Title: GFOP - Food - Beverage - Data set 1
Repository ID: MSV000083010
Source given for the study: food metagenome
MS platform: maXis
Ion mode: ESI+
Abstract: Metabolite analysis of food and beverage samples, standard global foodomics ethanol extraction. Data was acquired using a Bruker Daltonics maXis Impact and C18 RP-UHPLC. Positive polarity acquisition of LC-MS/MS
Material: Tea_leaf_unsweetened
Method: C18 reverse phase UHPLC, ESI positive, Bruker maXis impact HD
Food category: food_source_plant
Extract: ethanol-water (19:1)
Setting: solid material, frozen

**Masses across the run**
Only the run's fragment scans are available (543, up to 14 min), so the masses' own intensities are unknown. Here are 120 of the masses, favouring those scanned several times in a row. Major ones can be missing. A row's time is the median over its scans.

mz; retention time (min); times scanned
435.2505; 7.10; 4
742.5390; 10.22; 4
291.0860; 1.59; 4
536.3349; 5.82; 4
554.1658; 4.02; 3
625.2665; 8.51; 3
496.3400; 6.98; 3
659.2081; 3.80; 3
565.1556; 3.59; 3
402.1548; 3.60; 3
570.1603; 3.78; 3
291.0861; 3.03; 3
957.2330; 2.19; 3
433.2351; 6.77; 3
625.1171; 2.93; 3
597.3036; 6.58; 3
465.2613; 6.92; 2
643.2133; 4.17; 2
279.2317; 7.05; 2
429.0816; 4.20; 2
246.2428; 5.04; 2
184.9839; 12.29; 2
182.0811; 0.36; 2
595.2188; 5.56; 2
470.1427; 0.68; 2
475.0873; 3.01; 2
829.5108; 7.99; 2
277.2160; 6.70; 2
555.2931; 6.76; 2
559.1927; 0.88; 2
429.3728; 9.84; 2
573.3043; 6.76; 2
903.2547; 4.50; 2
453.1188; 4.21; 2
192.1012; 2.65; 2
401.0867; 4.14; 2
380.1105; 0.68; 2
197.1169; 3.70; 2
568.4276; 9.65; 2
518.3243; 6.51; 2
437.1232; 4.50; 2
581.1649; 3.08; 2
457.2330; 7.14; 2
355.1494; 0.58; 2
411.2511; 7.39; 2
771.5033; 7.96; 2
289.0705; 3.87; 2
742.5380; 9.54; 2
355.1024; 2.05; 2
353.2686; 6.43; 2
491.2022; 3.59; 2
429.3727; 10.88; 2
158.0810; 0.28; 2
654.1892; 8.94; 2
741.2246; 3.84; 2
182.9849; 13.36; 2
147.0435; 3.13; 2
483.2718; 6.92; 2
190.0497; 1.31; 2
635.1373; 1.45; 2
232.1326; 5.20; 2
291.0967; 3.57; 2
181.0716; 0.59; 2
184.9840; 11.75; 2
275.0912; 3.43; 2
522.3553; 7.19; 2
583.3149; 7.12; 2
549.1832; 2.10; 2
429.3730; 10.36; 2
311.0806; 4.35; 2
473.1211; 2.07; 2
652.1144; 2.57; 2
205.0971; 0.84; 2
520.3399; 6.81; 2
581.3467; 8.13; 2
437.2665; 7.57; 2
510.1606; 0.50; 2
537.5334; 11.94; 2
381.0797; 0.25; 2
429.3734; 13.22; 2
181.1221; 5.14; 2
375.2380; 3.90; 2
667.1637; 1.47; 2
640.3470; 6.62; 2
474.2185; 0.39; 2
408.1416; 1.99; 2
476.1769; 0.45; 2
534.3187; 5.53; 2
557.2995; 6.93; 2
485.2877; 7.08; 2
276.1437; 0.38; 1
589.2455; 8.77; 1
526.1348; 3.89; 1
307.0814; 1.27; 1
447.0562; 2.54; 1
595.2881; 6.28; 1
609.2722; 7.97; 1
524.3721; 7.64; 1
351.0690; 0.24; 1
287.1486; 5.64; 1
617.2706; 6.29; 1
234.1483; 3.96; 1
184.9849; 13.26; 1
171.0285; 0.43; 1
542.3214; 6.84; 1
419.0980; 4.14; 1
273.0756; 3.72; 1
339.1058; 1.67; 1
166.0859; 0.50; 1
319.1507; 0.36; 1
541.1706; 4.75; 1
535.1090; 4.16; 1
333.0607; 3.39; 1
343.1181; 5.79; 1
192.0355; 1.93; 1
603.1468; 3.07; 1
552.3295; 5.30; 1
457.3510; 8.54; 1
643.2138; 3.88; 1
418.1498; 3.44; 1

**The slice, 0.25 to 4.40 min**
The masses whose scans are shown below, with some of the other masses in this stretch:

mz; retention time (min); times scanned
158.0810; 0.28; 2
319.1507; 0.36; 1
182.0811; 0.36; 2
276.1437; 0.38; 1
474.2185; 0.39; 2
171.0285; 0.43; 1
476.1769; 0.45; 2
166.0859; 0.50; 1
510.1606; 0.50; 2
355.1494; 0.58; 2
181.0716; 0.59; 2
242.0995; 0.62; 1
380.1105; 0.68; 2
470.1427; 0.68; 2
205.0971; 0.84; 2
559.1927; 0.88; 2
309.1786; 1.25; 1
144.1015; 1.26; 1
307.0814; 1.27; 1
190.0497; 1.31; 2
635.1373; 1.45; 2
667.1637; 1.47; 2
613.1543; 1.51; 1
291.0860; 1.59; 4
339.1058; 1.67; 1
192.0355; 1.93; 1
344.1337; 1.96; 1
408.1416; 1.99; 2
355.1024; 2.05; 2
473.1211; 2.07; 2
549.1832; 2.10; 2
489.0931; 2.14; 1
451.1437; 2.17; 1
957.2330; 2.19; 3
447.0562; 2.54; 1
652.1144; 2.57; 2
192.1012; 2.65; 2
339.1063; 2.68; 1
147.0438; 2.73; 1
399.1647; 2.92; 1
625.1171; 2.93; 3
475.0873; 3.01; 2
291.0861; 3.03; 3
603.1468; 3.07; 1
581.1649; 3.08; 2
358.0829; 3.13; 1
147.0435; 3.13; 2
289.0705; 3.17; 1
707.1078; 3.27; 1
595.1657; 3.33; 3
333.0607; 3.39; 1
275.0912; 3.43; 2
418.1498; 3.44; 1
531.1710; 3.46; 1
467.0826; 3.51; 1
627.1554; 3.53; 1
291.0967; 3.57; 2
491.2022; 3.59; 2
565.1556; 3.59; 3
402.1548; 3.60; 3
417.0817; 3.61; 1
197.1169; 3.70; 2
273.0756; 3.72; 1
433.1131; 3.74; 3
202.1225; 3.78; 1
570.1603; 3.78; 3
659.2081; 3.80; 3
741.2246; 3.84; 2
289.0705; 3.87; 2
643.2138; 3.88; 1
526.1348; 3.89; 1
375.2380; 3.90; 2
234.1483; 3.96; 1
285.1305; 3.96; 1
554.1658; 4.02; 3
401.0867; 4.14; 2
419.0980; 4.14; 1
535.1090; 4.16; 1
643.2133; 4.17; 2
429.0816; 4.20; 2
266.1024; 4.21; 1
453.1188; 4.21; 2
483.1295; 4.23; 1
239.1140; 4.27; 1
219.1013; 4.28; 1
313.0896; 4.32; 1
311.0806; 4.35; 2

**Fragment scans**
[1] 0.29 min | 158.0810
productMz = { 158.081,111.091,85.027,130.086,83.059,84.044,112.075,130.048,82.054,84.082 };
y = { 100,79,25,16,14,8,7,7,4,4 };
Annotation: Composition C7H12NO3+; not identified further.

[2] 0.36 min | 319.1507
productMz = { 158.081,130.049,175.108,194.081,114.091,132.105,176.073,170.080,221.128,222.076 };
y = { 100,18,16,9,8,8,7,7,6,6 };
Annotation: Tentative composition C13H23N2O7+.

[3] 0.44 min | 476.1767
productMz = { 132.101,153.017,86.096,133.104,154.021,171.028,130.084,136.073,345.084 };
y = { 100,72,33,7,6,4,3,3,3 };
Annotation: Tentative composition C20H30NO12+. Likely class: Carboxylic acids and derivatives.

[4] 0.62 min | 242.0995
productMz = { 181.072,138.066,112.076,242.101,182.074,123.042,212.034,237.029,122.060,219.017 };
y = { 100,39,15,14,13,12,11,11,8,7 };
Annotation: Composition C9H17NNaO5+; not identified further. This ion alone may not settle the call.

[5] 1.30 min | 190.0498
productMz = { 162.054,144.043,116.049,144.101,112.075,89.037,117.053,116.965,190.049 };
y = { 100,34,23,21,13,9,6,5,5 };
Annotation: [M+H]+ of C10H7NO3, probably Kynurenic acid, O=C(O)c1cc(=O)c2ccccc2[nH]1. Likely class: Quinolines and derivatives.
Ranked candidates for C10H7NO3 [M+H]+: Kynurenic acid, O=C(O)c1cc(=O)c2ccccc2[nH]1: 0.76; 8-hydroxy-2-quinolinecarboxylic acid, O=C(O)c1ccc2cccc(O)c2n1: 0.05; other: 0.19

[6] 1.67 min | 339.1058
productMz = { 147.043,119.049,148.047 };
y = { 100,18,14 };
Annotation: [M+H]+ of C16H18O8; a weak lead is 4-P-Coumaroylquinic acid, O=C(C=Cc1ccc(O)cc1)OC1C(O)CC(O)(C(=O)O)CC1O or something close to it.

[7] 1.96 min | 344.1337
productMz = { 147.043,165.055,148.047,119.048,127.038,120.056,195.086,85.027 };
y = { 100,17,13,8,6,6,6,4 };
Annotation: [M+NH4]+ of C15H18O8; a weak lead is Coumaroyl Hexoside, O=C(C=Cc1ccc(O)cc1)OC1OC(CO)C(O)C(O)C1O or something close to it. Likely class: Cinnamic acids and derivatives.

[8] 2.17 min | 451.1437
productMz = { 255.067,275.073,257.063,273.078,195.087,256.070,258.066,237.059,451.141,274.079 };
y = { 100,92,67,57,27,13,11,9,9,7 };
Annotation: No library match. Formula candidates: C23H23N4O4S+ 0.16.

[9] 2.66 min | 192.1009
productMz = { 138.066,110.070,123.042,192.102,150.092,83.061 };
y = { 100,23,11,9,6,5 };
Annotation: Tentative composition C11H14NO2+. This scan alone may not settle the call.

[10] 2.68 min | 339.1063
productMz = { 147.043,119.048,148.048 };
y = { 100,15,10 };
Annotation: [M+H]+ of C16H18O8; a weak lead is 4-P-Coumaroylquinic acid, O=C(C=Cc1ccc(O)cc1)OC1C(O)CC(O)(C(=O)O)CC1O or something close to it.

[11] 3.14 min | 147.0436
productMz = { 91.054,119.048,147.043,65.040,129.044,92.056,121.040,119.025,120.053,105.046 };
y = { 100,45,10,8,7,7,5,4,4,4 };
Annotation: Composition C9H7O2+; not identified further.

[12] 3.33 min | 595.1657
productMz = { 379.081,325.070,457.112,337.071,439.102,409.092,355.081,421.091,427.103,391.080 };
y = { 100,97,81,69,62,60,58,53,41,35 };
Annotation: Putatively Vicenin 2 (C27H30O15, [M+H]+): O=c1cc(-c2ccc(O)cc2)oc2c(C3OC(CO)C(O)C(O)C3O)c(O)c(C3OC(CO)C(O)C(O)C3O)c(O)c12 Could also be 5,7-dihydroxy-3-(4-hydroxyphenyl)-6,8-bis[3,4,5-trihydroxy-6-(hydroxymethyl)oxan-2-yl]chromen-4-one (O=c1c(-c2ccc(O)cc2)coc2c(C3OC(CO)C(O)C(O)C3O)c(O)c(C3OC(CO)C(O)C(O)C3O)c(O)c12). (Flavonoids)

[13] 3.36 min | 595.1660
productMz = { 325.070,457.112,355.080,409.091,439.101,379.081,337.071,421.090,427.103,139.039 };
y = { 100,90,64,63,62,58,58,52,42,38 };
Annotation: Composition C27H31O15+; not identified further.

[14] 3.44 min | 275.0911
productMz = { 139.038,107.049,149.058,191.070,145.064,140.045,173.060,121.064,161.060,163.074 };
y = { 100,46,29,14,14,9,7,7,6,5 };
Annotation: Neutral formula C15H14O5 ([M+H]+); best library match Afzelechin, SMILES Oc1ccc(C2Oc3cc(O)cc(O)c3CC2O)cc1. (Flavonoids)

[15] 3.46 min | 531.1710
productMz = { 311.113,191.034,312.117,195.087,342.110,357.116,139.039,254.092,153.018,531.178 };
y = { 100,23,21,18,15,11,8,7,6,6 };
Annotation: Ion C23H31O14+, likely [M+H-H2O]+ of C23H32O15; structure open. Likely class: Cinnamic acids and derivatives. This scan alone may not settle the call.
Ranked candidates for C23H32O15 [M+H-H2O]+: Sibiricose A1, COc1cc(C=CC(=O)OCC2OC(OC3(CO)OC(CO)C(O)C3O)C(O)C(O)C2O)cc(OC)c1O: 0.29; Sibiricose A6, COc1cc(C=CC(=O)OC2C(O)C(CO)OC2(CO)OC2OC(CO)C(O)C(O)C2O)cc(OC)c1O: 0.08; other: 0.63

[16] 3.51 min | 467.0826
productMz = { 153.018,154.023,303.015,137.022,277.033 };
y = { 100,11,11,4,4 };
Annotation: Tentative composition C20H19O13+.

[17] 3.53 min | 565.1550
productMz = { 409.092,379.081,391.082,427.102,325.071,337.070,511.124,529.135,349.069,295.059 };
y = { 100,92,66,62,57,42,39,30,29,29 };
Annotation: Composition C26H29O14+; not identified further. Likely class: Flavonoids.

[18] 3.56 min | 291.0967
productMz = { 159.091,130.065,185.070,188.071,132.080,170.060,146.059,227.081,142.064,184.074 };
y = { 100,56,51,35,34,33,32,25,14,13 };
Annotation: [M+H]+ of C14H14N2O5; best candidate, uncertain: Malonyltryptophan, O=C(O)CC(=O)NC(Cc1c[nH]c2ccccc12)C(=O)O. Likely class: Carboxylic acids and derivatives.
Ranked candidates for C14H14N2O5 [M+H]+: Malonyltryptophan, O=C(O)CC(=O)NC(Cc1c[nH]c2ccccc12)C(=O)O: 0.66; other: 0.34

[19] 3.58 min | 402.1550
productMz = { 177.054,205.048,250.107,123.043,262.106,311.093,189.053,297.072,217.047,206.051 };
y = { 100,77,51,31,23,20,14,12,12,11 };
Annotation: Neutral formula C21H23NO7 ([M+H]+); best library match Puerins I-IV, SMILES CCN1C(=O)CCC1c1c(O)cc(O)c2c1OC(c1ccc(O)c(O)c1)C(O)C2. Compound class: Flavonoids.

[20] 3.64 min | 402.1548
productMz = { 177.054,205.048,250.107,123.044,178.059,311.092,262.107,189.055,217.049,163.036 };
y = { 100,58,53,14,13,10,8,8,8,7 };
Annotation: Level 2: Puerins I-IV | C21H23NO7 | [M+H]+ | CCN1C(=O)CCC1c1c(O)cc(O)c2c1OC(c1ccc(O)c(O)c1)C(O)C2. Belongs to Phenylpropanoids and polyketides > Flavonoids.

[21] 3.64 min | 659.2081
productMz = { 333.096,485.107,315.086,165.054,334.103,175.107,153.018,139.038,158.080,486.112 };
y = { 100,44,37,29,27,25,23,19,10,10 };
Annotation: Tentative composition C31H35N2O14+.

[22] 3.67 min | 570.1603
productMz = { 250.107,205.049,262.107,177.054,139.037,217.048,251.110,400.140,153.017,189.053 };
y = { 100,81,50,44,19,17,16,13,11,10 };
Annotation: C28H27NO12, seen as [M+H]+. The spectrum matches Purines V-VIII gallate, CCN1C(=O)CCC1c1c(O)cc(O)c2c1OC(c1cc(O)c(O)c(O)c1)C(OC(=O)c1cc(O)c(O)c(O)c1)C2 (MSI level 2).

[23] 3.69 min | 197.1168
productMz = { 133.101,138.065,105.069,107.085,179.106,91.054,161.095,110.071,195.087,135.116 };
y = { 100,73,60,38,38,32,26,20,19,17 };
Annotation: [M+H]+ of C11H16O3, probably Loliolide, CC1(C)CC(O)CC2(C)OC(=O)C=C12.
Ranked candidates for C11H16O3 [M+H]+: Loliolide, CC1(C)CC(O)CC2(C)OC(=O)C=C12: 0.86; other: 0.14

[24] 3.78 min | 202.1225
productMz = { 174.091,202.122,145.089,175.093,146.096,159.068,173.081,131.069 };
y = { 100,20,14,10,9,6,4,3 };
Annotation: Tentative composition C13H16NO+. This scan alone may not settle the call.
Ranked candidates for C13H15NO [M+H]+: 6-ethoxy-2,4-dimethylquinoline, CCOc1ccc2nc(C)cc(C)c2c1: 0.11; other: 0.89

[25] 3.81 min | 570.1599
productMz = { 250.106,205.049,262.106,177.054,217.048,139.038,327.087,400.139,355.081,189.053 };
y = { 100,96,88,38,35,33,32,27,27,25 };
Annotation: Purines V-VIII gallate, C28H27NO12, [M+H]+, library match (level 2). SMILES CCN1C(=O)CCC1c1c(O)cc(O)c2c1OC(c1cc(O)c(O)c(O)c1)C(OC(=O)c1cc(O)c(O)c(O)c1)C2

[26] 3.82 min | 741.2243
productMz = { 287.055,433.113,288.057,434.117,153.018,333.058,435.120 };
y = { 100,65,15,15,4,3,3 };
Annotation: Ion C33H41O19+, likely [M+H]+ of C33H40O19; structure open. Likely class: Flavonoids.
Ranked candidates for C33H40O19 [M+H]+: CC1OC(Oc2cc(O)c3c(=O)c(OC4OC(C)C(O)C(O)C4OC4OC(CO)C(O)C(O)C4O)c(-c4ccc(O)cc4)oc3c2)C(O)C(O)C1O: 0.13; CC1OC(Oc2cc(O)c3c(=O)c(OC4OC(C)C(OC5OC(CO)C(O)C(O)C5O)C(O)C4O)c(-c4ccc(O)cc4)oc3c2)C(O)C(O)C1O: 0.13; Kaempferol-3-Glucoside-2''-Rhamnoside-7-Rhamnoside, CC1OC(Oc2cc(O)c3c(=O)c(OC4OC(CO)C(O)C(O)C4OC4OC(C)C(O)C(O)C4O)c(-c4ccc(O)cc4)oc3c2)C(O)C(O)C1O: 0.08; CC1OC(Oc2c(-c3ccc(O)cc3)oc3cc(OC4OC(CO)C(O)C(O)C4OC4OC(C)C(O)C(O)C4O)cc(O)c3c2=O)C(O)C(O)C1O: 0.08; other: 0.58

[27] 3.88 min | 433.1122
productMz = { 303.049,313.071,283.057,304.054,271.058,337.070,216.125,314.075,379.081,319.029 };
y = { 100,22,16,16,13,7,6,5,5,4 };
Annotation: Composition C21H21O10+; not identified further. Likely class: Flavonoids.

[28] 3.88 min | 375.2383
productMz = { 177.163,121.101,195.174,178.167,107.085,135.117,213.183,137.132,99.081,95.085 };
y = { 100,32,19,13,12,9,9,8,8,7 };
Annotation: [M+H]+ of C19H34O7; a weak lead is Tsangane L 3-glucoside, CC1=C(CCC(C)O)C(C)(C)CC(OC2OC(CO)C(O)C(O)C2O)C1 or something close to it. Likely class: Prenol lipids.
Ranked candidates for C19H34O7 [M+H]+: Tsangane L 3-glucoside, CC1=C(CCC(C)O)C(C)(C)CC(OC2OC(CO)C(O)C(O)C2O)C1: 0.34; CC1=C(CCC(C)OC2OC(CO)C(O)C(O)C2O)C(C)(C)CC(O)C1: 0.12; other: 0.54

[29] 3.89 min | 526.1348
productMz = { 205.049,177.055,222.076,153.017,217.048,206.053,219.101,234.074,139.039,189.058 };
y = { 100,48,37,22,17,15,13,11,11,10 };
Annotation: Tentative composition C26H24NO11+. This scan alone may not settle the call.
Ranked candidates for C26H25NO12 [M+H-H2O]+: O=C(C=Cc1ccc(O)c(O)c1)OC1CC(O)(C(=O)O)CC(O)C1OC(=O)CC1(O)C(=O)Nc2ccccc21: 0.11; O=C(C=Cc1ccc(O)c(O)c1)OC1CC(O)(C(=O)O)CC(OC(=O)CC2(O)C(=O)Nc3ccccc32)C1O: 0.07; other: 0.82

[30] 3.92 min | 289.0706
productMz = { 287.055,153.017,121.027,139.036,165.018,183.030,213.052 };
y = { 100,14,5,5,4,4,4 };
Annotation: Likely calcium adduct ion: CaC9H17N2O6+.

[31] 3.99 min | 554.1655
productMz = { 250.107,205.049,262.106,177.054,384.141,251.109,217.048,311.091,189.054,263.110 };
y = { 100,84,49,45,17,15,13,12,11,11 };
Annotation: Tentative: Purines I-IV gallate (C28H27NO11, [M+H]+), CCN1C(=O)CCC1c1c(O)cc(O)c2c1OC(c1ccc(O)c(O)c1)C(OC(=O)c1cc(O)c(O)c(O)c1)C2, or a close isomer.

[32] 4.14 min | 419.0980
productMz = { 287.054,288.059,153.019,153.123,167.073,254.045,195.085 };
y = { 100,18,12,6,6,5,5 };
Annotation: Tentative composition C20H19O10+. This ion alone may not settle the call.

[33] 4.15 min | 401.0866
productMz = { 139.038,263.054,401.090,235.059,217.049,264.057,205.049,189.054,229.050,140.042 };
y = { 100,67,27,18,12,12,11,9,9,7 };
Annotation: Ion C20H17O9+, likely [M+H]+ of C20H16O9; structure open. Likely class: Flavonoids.
Ranked candidates for C20H16O9 [M+H]+: Theaflagallin, O=c1cc(C2Oc3cc(O)cc(O)c3CC2O)cc2cc(O)c(O)c(O)c2c1O: 0.38; O=c1ccc2c(C3Oc4cc(O)cc(O)c4CC3O)cc(O)c(O)c2c(O)c1O: 0.32; other: 0.30

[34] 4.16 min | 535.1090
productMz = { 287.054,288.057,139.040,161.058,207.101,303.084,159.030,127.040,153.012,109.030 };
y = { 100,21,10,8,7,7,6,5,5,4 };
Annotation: [M+H]+ of C24H22O14; a weak lead is UNII-Y21Y84KXUM, O=C(O)CC(=O)OCC1OC(Oc2c(-c3ccc(O)cc3)oc3cc(O)cc(O)c3c2=O)C(O)C(O)C1O or something close to it. Likely class: Flavonoids.

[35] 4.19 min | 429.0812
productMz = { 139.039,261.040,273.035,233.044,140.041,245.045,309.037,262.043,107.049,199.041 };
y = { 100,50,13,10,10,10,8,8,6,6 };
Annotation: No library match. Formula: undetermined. Fragments with one fitting formula: 139.039 C7H7O3+, 107.049 C7H7O+.

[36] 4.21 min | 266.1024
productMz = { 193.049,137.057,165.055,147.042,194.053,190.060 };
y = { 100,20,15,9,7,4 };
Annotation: Tentative composition C13H16NO5+.

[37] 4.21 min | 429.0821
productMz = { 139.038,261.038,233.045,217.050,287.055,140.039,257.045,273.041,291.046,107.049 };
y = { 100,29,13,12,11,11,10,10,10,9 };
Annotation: Ion C21H17O10+, likely [M+H]+ of C21H16O10; structure open.
Ranked candidates for C21H16O10 [M+H]+: Theaflavic acid, O=C(O)c1cc(O)c(=O)c2c(O)c(O)cc(C3Oc4cc(O)cc(O)c4CC3O)c2c1: 0.38; O=C(O)c1cc(O)c(=O)c2c(O)c(O)c(O)c(C3COc4cc(O)cc(O)c4C3)c2c1: 0.07; O=COc1cc(=O)c(O)c2c(O)c(O)cc(C3Oc4cc(O)cc(O)c4CC3O)c2c1: 0.04; O=C1C=C(C2Oc3cc(O)cc(O)c3CC2O)C2c3cc(O)c(O)c(O)c3C(=O)C12O: 0.03; other: 0.48

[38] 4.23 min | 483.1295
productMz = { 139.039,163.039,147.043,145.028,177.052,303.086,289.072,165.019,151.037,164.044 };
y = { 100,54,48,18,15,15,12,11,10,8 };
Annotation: [M+H]+ of C25H22O10; a weak lead is Epigallocatechin-3-O-ferulate, COc1cc(C=CC(=O)OC2Cc3c(O)cc(O)cc3OC2c2cc(O)c(O)c(O)c2)ccc1O or something close to it. Likely class: Flavonoids.
Ranked candidates for C25H22O10 [M+H]+: Epigallocatechin-3-O-ferulate, COc1cc(C=CC(=O)OC2Cc3c(O)cc(O)cc3OC2c2cc(O)c(O)c(O)c2)ccc1O: 0.36; other: 0.64

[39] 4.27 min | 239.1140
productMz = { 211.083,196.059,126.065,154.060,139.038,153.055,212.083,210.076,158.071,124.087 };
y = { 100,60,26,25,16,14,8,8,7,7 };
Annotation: [M+H]+ of C10H14N4O3; best candidate, uncertain: 8-Ethoxycaffeine, CCOc1nc2c(c(=O)n(C)c(=O)n2C)n1C. Likely class: Imidazopyrimidines.
Ranked candidates for C10H14N4O3 [M+H]+: 8-Ethoxycaffeine, CCOc1nc2c(c(=O)n(C)c(=O)n2C)n1C: 0.68; other: 0.32

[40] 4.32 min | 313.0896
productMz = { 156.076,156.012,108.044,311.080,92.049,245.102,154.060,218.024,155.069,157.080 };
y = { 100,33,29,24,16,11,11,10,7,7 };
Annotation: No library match. Formula: undetermined. Fragments with one fitting formula: 156.076 C6H10N3O2+, 154.060 C6H8N3O2+, 92.049 C6H6N+.

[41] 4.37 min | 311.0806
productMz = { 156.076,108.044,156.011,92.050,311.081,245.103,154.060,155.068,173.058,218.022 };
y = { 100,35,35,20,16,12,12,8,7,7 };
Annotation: [M+H]+ of C12H14N4O4S, probably Sulfadimethoxine, COc1cc(NS(=O)(=O)c2ccc(N)cc2)nc(OC)n1. Likely class: Benzene and substituted derivatives.
Ranked candidates for C12H14N4O4S [M+H]+: Sulfadimethoxine, COc1cc(NS(=O)(=O)c2ccc(N)cc2)nc(OC)n1: 0.79; sulphamoprine, COc1cc(OC)nc(NS(=O)(=O)c2ccc(N)cc2)n1: 0.09; Sulfadoxine, COc1ncnc(NS(=O)(=O)c2ccc(N)cc2)c1OC: 0.05; other: 0.07

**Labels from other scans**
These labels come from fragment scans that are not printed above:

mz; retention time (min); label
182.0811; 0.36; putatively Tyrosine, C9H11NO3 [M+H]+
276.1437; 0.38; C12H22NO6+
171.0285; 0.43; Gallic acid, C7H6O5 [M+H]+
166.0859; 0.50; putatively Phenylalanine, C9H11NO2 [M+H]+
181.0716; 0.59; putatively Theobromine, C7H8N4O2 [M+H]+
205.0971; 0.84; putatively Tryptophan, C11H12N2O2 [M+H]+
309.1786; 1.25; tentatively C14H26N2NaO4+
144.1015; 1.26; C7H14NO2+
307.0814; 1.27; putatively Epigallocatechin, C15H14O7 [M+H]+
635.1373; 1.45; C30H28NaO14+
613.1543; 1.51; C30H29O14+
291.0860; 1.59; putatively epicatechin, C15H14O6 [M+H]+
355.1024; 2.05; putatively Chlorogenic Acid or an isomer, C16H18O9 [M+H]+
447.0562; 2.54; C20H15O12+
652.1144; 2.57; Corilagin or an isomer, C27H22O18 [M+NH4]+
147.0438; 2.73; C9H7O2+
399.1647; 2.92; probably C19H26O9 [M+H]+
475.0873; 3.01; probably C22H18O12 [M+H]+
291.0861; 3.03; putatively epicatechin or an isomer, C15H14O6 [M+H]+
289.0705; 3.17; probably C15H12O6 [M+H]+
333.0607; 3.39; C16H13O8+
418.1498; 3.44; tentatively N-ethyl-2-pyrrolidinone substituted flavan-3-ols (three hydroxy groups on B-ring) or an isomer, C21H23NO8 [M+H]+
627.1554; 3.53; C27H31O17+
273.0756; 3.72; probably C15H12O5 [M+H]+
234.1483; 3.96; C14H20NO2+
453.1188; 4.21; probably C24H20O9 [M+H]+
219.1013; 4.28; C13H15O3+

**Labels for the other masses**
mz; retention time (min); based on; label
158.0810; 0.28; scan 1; probably C7H12NO3+
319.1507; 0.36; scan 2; tentatively C13H23N2O7+
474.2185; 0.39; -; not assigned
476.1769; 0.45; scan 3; tentatively C20H30NO12+
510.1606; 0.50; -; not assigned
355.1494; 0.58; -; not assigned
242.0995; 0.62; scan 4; probably C9H17NNaO5+
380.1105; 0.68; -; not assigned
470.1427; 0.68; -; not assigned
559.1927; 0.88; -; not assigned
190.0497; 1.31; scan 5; likely Kynurenic acid, C10H7NO3 [M+H]+
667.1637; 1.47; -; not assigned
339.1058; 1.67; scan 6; tentatively 4-P-Coumaroylquinic acid or an isomer, C16H18O8 [M+H]+
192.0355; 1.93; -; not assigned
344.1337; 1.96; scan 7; tentatively Coumaroyl Hexoside or an isomer, C15H18O8 [M+NH4]+
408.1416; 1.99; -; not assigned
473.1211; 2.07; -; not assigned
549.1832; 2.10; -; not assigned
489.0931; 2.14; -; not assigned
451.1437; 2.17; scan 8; not assigned
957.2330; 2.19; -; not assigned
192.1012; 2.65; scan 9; tentatively C11H14NO2+
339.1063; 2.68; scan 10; tentatively 4-P-Coumaroylquinic acid or an isomer, C16H18O8 [M+H]+
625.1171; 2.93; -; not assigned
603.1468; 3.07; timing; probably [2M+Na]+ of the molecule that gives 291.0861 (putatively epicatechin or an isomer)
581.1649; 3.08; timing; probably [2M+H]+ of the molecule that gives 291.0861 (putatively epicatechin or an isomer)
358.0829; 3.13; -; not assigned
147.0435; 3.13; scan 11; C9H7O2+
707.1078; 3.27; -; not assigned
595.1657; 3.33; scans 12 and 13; putatively Vicenin 2 or an isomer, C27H30O15 [M+H]+
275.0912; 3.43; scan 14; putatively Afzelechin, C15H14O5 [M+H]+
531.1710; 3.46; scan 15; probably C23H32O15 [M+H-H2O]+
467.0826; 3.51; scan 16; tentatively C20H19O13+
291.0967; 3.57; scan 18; tentatively Malonyltryptophan, C14H14N2O5 [M+H]+
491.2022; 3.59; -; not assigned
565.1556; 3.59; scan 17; C26H29O14+
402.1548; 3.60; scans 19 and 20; putatively Puerins I-IV, C21H23NO7 [M+H]+
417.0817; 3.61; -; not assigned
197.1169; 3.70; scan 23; likely Loliolide, C11H16O3 [M+H]+
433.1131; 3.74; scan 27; C21H21O10+
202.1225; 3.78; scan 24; tentatively C13H16NO+
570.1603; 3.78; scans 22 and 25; putatively Purines V-VIII gallate, C28H27NO12 [M+H]+
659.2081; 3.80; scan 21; tentatively C31H35N2O14+
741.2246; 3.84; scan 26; probably C33H40O19 [M+H]+
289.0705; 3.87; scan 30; probably a calcium adduct ion
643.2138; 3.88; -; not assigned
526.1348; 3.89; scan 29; tentatively C26H24NO11+
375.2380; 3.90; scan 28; tentatively Tsangane L 3-glucoside or an isomer, C19H34O7 [M+H]+
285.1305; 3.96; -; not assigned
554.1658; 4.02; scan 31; tentatively Purines I-IV gallate or an isomer, C28H27NO11 [M+H]+
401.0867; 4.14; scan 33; probably C20H16O9 [M+H]+
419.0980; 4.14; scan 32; tentatively C20H19O10+
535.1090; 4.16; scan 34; tentatively UNII-Y21Y84KXUM or an isomer, C24H22O14 [M+H]+
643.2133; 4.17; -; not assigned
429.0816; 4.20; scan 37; probably C21H16O10 [M+H]+
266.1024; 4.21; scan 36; tentatively C13H16NO5+
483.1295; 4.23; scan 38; tentatively Epigallocatechin-3-O-ferulate or an isomer, C25H22O10 [M+H]+
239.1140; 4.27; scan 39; tentatively 8-Ethoxycaffeine, C10H14N4O3 [M+H]+
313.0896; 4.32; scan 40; not assigned
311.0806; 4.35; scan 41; likely Sulfadimethoxine, C12H14N4O4S [M+H]+, often an added standard

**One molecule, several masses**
- At 3.03 min, 3 masses probably come from one molecule, putatively epicatechin or an isomer (C15H14O6): 291.0861 [M+H]+, 581.1649 [2M+H]+ and 603.1468 [2M+Na]+.